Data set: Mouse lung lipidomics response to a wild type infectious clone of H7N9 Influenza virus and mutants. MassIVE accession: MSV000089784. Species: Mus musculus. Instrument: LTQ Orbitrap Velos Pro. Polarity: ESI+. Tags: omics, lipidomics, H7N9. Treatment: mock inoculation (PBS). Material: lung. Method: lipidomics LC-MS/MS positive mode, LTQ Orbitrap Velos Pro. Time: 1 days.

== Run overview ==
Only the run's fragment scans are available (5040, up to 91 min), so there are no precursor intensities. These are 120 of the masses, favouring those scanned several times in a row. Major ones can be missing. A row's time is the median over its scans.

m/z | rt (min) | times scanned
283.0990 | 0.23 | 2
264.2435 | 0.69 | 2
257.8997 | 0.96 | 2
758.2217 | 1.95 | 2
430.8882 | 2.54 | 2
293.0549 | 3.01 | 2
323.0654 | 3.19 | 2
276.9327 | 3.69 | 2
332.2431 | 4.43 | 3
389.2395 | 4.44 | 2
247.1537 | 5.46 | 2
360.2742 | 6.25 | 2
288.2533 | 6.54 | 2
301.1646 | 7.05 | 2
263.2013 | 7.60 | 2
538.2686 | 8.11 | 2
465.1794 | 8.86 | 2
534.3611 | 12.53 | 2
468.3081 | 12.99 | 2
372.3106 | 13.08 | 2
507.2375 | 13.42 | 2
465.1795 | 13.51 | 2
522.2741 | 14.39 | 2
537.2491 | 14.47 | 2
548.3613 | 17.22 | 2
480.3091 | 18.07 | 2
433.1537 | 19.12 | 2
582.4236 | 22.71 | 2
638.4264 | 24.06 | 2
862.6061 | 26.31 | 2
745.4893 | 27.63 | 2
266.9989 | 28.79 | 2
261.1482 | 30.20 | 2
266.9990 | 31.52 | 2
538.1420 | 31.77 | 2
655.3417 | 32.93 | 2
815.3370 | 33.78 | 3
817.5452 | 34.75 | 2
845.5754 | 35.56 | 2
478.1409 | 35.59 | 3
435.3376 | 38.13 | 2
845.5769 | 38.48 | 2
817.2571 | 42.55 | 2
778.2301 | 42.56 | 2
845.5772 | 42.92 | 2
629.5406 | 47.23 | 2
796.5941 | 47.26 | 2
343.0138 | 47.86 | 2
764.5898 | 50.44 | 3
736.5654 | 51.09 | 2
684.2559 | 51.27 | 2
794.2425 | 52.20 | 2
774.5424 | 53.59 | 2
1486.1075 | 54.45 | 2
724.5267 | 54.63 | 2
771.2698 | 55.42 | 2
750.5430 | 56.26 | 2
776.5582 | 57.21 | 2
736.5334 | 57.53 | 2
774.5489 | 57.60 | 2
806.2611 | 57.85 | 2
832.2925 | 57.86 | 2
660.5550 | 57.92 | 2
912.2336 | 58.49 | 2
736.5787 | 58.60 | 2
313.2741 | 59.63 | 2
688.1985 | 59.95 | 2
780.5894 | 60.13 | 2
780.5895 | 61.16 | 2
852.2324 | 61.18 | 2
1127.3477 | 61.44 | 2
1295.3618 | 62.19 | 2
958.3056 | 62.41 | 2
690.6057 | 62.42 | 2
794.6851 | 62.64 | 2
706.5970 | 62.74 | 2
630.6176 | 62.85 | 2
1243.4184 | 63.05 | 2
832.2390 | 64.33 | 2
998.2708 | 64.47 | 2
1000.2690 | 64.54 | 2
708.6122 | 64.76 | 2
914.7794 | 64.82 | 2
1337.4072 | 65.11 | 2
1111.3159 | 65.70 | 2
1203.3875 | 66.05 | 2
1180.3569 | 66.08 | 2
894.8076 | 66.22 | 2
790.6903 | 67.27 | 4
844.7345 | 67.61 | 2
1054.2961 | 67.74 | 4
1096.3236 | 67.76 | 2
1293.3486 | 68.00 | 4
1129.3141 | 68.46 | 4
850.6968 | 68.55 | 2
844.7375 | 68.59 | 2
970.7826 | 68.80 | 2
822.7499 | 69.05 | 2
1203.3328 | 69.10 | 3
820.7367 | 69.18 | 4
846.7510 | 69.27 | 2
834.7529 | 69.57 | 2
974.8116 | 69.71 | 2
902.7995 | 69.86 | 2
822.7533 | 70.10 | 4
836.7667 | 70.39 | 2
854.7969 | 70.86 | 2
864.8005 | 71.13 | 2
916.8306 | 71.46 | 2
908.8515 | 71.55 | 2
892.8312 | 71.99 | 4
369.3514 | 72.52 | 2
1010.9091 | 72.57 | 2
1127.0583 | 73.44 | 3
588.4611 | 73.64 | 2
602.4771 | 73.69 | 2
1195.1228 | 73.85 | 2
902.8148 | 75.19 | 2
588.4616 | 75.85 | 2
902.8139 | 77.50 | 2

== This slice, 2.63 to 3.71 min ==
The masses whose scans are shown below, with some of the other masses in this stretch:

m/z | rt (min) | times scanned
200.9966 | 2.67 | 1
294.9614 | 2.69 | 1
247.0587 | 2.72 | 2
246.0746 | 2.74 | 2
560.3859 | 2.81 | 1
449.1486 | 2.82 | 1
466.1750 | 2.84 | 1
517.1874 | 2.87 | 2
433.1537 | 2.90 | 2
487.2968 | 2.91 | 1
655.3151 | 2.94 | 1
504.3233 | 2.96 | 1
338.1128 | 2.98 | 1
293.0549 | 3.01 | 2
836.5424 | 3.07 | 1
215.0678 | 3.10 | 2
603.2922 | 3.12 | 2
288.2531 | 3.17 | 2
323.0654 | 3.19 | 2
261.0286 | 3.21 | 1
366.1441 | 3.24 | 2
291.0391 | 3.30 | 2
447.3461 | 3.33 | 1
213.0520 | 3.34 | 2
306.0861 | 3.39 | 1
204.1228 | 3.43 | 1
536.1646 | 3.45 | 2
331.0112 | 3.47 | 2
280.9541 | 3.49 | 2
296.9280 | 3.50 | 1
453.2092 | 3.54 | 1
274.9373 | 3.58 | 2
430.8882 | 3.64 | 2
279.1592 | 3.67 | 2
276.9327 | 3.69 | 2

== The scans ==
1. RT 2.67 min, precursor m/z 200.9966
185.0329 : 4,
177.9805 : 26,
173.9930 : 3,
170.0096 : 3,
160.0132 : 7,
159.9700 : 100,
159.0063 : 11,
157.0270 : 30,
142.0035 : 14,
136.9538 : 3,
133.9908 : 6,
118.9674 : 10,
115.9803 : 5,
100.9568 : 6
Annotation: Formula candidates: C6H5N2O4S+, score 0.50. The first would be C6H4N2O4S as [M+H]+. Assuming C6H5N2O4S+: peaks explained: 159.9700 C4H2NO4S+, 133.9908 C3H4NO3S+, 115.9803 C3H2NO2S+. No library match.

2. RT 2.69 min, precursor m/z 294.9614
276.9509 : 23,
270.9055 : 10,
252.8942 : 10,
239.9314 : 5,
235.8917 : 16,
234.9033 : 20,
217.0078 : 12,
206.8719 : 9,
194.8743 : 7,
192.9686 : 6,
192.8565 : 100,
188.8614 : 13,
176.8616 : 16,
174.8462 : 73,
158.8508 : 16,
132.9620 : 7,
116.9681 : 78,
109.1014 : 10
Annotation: Reads as inorganic or metal-containing ion.

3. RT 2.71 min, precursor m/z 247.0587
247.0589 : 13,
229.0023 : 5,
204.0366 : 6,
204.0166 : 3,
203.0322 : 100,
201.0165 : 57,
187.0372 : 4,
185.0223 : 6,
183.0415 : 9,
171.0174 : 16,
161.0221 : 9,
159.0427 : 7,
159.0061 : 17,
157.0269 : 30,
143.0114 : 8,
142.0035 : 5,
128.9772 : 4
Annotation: Mass differences fit C2H6O to 201.0165. Formula candidates: C7H12N4O4P+, score 0.22. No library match.

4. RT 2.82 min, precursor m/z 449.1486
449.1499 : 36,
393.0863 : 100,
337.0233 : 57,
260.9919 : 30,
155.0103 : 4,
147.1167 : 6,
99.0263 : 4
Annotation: Tentative composition C19H31O8P2+. A better scan would help confirm this.
Candidates for C19H30O8P2 [M+H]+, with the chance of each: CC(C)(C)c1ccc(OP2(=O)OCC3(COP(=O)(O)OC3)CO2)c(C(C)(C)C)c1, p=0.32; none of these, p=0.68
Fragment ions: 449.1499 C19H31O8P2+ precursor; 393.0863 C15H23O8P2+ (loss of C4H8); 337.0233 C11H15O8P2+; 260.9919 C5H11O8P2+; 147.1167 C11H15+

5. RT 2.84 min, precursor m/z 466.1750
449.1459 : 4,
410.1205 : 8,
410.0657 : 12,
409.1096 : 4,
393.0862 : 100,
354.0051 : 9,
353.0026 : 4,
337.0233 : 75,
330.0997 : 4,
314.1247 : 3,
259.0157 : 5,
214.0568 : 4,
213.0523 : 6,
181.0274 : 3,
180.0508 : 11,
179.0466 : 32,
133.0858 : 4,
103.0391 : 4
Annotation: Tentative composition C19H34NO8P2+. This ion alone may not settle the call.
Fragment ions: 393.0862 C15H23O8P2+ (loss of C4H11N); 337.0233 C11H15O8P2+; 179.0466 C6H12O4P+; 133.0858 C6H13O3+

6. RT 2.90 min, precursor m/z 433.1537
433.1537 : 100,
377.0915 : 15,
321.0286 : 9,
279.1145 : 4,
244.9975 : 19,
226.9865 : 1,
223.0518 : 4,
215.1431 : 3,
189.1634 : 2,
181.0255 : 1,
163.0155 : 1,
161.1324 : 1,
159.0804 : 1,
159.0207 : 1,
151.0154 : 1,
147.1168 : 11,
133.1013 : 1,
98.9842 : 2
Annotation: Mass differences fit C4H8 to 377.0915. Fragments with one fitting formula: 161.1324 C12H17+, 147.1168 C11H15+. Formula candidates: C19H31O7P2+, score 0.25. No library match.

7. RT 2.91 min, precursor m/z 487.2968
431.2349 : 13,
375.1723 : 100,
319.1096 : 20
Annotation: C29H44O4P+; most likely C29H43O4P as [M+H]+. No structure assigned. Class: Organic phosphoric acids and derivatives.
Candidates for C29H43O4P [M+H]+, with the chance of each: CC(C)(C)c1cc2c(c(C(C)(C)C)c1)OP(=O)(O)Oc1c(cc(C(C)(C)C)cc1C(C)(C)C)C2, p=0.33; CC(C)(C)c1ccc2c(C(C)(C)C)c1Cc1c(C(C)(C)C)ccc(c1C(C)(C)C)OP(=O)(O)O2, p=0.04; COP1(=O)Oc2c(cc(C(C)(C)C)cc2C(C)(C)C)-c2cc(C(C)(C)C)cc(C(C)(C)C)c2O1, p=0.04; CC(C)(C)c1cc2c(c(C(C)(C)C)c1)Cc1c(cc(C(C)(C)C)cc1C(C)(C)C)OP(=O)(O)O2, p=0.04; none of these, p=0.55
Fragment ions: 431.2349 C25H36O4P+ (loss of C4H8); 375.1723 C21H28O4P+; 319.1096 C17H20O4P+

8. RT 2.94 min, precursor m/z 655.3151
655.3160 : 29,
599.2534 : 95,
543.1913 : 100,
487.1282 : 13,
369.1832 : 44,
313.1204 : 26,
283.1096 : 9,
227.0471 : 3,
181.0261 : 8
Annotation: Mass differences fit C4H8 to 599.2534. Formula candidates: C40H44N2NaO5+, score 0.18. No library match.

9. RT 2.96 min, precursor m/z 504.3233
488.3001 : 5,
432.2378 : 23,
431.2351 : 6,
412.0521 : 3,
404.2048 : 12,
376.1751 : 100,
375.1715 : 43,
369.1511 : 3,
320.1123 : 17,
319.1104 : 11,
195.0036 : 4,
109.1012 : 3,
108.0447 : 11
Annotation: Tentative composition C29H47NO4P+. This ion alone may not settle the call. Much of the strong signal is not assigned to this ion.

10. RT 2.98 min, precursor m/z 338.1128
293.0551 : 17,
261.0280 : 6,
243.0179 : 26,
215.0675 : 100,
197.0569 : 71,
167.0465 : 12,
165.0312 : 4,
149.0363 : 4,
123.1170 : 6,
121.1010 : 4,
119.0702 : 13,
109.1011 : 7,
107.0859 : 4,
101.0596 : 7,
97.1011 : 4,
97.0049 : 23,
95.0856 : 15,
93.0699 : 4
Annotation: Mass differences fit C2H7N to 293.0551. Fragments with one fitting formula: 123.1170 C9H15+, 119.0702 C5H11O3+, 109.1011 C8H13+, 101.0596 C5H9O2+, 95.0856 C7H11+. Formula candidates: C14H22NNaO5P+, score 0.21. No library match.

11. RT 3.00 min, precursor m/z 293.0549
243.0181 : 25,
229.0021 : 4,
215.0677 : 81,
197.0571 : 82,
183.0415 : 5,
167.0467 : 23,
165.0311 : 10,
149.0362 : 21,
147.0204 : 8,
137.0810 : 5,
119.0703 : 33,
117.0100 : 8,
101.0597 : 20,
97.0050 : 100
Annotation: Fragments with one fitting formula: 137.0810 C5H13O4+, 119.0703 C5H11O3+, 101.0597 C5H9O2+. Formula candidates: C7H19O8P2+, score 0.12. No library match.

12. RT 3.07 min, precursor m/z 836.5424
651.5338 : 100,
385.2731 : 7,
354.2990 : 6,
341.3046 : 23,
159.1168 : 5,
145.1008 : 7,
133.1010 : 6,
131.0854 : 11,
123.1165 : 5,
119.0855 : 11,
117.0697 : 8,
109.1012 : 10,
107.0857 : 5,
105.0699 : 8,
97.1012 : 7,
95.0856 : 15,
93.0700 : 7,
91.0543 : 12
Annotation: phosphatidylserine; PS 40:6; C46H78NO10P; [M+H]+.
Fragment ions: 354.2990 C21H40NO3+; 341.3046 C21H41O3+; 159.1168 C12H15+; 145.1008 C11H13+; 133.1010 C10H13+; 131.0854 C10H11+; 123.1165 C9H15+; 119.0855 C9H11+; 117.0697 C9H9+; 109.1012 C8H13+; 107.0857 C8H11+; 105.0699 C8H9+; 97.1012 C7H13+; 95.0856 C7H11+; 93.0700 C7H9+; 91.0543 C7H7+

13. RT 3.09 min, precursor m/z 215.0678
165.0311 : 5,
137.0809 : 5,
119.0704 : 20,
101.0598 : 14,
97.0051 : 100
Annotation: Tentative composition C6H16O6P+. Class: Organic phosphonic acids and derivatives.
Fragment ions: 165.0311 C5H10O4P+; 119.0704 C5H11O3+ (loss of CH5O3P); 101.0598 C5H9O2+; 97.0051 CH6O3P+

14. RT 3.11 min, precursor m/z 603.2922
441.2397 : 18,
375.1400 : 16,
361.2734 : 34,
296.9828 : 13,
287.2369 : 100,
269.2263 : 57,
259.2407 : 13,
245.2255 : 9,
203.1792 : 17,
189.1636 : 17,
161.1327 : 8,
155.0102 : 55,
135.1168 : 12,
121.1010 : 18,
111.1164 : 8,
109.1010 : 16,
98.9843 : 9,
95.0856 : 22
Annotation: Tentative composition C29H48O11P+.
Fragment ions: 441.2397 C23H38O6P+; 375.1400 C13H28O10P+; 361.2734 C23H37O3+; 287.2369 C20H31O+; 269.2263 C20H29+; 245.2255 C18H29+; 203.1792 C15H23+; 189.1636 C14H21+; 161.1327 C12H17+; 155.0102 C3H8O5P+; 135.1168 C10H15+; 121.1010 C9H13+; 111.1164 C8H15+; 109.1010 C8H13+; 98.9843 H4O4P+; 95.0856 C7H11+

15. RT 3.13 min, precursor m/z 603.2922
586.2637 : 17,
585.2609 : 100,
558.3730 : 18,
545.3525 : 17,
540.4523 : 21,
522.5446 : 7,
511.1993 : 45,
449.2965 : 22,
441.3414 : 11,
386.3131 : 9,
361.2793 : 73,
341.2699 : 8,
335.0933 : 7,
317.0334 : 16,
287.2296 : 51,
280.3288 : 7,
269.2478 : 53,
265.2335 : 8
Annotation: Tentative composition C29H48O11P+. A better scan would help confirm this. Much of the strong signal is not assigned to this ion.

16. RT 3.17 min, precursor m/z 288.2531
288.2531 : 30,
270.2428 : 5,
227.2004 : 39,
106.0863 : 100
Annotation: Likely Lauryl diethanolamide, CCCCCCCCCCCC(=O)N(CCO)CCO or a close isomer (C16H33NO3, [M+H]+).
Candidates for C16H33NO3 [M+H]+, with the chance of each: Lauryl diethanolamide, CCCCCCCCCCCC(=O)N(CCO)CCO, p=0.43; none of these, p=0.57
Fragment ions: 288.2531 C16H34NO3+ precursor; 270.2428 C16H32NO2+ (loss of H2O); 227.2004 C14H27O2+ (loss of C2H7NO); 106.0863 C4H12NO2+

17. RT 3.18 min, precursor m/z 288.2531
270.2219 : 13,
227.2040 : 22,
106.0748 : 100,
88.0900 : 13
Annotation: Tentative composition C16H34NO3+. A better scan would help confirm this. Much of the strong signal is not assigned to this ion.

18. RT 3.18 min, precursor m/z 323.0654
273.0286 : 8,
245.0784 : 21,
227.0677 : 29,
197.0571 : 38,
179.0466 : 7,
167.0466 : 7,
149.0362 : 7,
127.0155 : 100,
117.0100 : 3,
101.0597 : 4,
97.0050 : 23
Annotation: Tentative composition C8H21O9P2+.
Fragment ions: 273.0286 C7H15O7P2+; 227.0677 C7H16O6P+ (loss of CH5O3P); 197.0571 C6H14O5P+; 179.0466 C6H12O4P+; 167.0466 C5H12O4P+; 149.0362 C5H10O3P+; 127.0155 C2H8O4P+; 101.0597 C5H9O2+; 97.0050 CH6O3P+

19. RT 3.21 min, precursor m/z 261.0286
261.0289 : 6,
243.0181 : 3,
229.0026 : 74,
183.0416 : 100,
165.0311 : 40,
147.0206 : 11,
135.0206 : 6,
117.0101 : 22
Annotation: Reads as metal adduct ion.

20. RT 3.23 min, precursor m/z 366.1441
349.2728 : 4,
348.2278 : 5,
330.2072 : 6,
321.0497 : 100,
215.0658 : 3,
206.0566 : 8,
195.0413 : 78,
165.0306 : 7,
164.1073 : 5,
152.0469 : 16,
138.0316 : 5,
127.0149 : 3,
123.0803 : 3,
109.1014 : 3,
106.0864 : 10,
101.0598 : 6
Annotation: Fragments with one fitting formula: 106.0864 C4H12NO2+, 101.0598 C5H9O2+. No confident formula. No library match.

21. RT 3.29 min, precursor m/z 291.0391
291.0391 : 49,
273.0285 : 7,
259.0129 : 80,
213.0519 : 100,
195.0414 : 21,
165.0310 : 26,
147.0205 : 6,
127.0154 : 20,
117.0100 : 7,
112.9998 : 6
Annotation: Reads as metal adduct ion.

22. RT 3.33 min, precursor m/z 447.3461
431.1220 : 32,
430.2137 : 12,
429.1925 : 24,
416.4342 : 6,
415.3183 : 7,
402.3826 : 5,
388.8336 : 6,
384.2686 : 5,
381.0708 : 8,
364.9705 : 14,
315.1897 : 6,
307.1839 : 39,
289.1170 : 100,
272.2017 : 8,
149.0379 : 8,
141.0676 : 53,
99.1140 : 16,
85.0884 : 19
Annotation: Tentative composition C28H47O4+. Much of the strong signal is not assigned to this ion.

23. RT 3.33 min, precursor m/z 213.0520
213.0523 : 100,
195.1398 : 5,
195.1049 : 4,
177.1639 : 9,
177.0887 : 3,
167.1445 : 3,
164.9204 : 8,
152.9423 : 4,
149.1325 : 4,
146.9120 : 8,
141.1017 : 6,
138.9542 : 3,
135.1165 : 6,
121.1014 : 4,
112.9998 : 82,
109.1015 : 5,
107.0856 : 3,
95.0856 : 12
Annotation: No confident formula. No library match.

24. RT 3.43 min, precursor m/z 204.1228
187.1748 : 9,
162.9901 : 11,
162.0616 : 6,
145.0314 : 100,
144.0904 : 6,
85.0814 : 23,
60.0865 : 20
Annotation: Tentative composition C9H18NO4+. Much of the strong signal is not assigned to this ion.

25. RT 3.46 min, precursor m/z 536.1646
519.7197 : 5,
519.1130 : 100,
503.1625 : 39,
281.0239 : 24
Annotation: Reads as siloxane background ion. A better scan would help confirm this.

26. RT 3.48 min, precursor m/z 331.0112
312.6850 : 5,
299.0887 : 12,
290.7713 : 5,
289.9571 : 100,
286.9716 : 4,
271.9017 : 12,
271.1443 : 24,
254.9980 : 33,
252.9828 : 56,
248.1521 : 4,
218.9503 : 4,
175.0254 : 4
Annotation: Reads as inorganic or metal-containing ion. A better scan would help confirm this.

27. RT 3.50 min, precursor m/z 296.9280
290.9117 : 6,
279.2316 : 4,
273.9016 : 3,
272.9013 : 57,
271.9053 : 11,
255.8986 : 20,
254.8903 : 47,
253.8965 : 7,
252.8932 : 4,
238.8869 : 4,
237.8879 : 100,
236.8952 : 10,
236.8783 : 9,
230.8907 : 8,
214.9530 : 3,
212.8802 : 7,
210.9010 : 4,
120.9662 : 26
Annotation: Reads as inorganic or metal-containing ion.

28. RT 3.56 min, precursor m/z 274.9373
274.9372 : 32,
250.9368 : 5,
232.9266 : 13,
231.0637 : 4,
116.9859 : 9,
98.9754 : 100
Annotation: Reads as inorganic or metal-containing ion.

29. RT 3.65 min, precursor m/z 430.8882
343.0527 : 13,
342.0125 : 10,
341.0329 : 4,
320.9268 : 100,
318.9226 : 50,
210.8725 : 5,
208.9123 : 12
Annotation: Reads as inorganic or metal-containing ion. A better scan would help confirm this.

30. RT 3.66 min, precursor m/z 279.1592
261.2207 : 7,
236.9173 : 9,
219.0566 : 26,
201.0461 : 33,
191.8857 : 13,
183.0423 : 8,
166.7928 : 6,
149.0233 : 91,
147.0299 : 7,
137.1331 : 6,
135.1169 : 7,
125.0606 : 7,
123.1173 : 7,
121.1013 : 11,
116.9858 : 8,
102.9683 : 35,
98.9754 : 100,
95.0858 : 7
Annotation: Tentative composition C16H23O4+. A better scan would help confirm this.

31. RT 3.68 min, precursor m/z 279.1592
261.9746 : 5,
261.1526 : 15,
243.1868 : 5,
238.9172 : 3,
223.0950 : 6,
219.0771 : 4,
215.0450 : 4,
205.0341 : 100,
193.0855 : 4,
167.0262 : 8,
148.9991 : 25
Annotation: Tentative composition C16H23O4+. A better scan would help confirm this. Much of the strong signal is not assigned to this ion.

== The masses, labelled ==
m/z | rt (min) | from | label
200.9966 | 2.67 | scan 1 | unknown
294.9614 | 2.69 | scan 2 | probably an inorganic or metal-containing ion
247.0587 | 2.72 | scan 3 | unknown
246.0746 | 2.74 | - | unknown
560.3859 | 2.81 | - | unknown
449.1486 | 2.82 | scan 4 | tentatively C19H31O8P2+
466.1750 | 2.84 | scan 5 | tentatively C19H34NO8P2+
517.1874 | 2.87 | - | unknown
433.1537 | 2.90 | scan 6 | unknown
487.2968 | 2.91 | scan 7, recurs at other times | probably C29H43O4P [M+H]+ (perhaps background, or a peak's tail)
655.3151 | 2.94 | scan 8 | unknown
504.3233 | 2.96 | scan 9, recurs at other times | tentatively C29H47NO4P+ (the spectrum may be mixed) (perhaps background, or a peak's tail)
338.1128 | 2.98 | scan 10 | unknown
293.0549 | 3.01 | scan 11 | unknown
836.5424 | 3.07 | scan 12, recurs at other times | PS 40:6, C46H78NO10P [M+H]+ (perhaps background, or a peak's tail)
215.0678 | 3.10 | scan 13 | tentatively C6H16O6P+
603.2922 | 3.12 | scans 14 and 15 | tentatively C29H48O11P+
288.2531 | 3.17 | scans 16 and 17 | likely Lauryl diethanolamide or an isomer, C16H33NO3 [M+H]+, usually a lab contaminant
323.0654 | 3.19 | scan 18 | tentatively C8H21O9P2+
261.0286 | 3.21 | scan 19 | probably a metal adduct ion
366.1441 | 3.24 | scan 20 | unknown
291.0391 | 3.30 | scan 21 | probably a metal adduct ion
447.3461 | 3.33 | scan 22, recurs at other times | tentatively C28H47O4+ (the spectrum may be mixed) (perhaps background, or a peak's tail)
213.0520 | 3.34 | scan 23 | unknown
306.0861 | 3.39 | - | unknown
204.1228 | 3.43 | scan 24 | tentatively C9H18NO4+ (the spectrum may be mixed)
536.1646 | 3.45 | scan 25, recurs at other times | probably a siloxane background ion (perhaps background, or a peak's tail)
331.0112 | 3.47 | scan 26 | probably an inorganic or metal-containing ion
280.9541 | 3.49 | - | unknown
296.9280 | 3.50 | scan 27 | probably an inorganic or metal-containing ion
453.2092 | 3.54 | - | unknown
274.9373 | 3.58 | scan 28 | probably an inorganic or metal-containing ion
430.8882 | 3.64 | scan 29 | probably an inorganic or metal-containing ion
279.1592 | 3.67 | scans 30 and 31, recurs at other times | tentatively C16H23O4+ (perhaps background, or a peak's tail)
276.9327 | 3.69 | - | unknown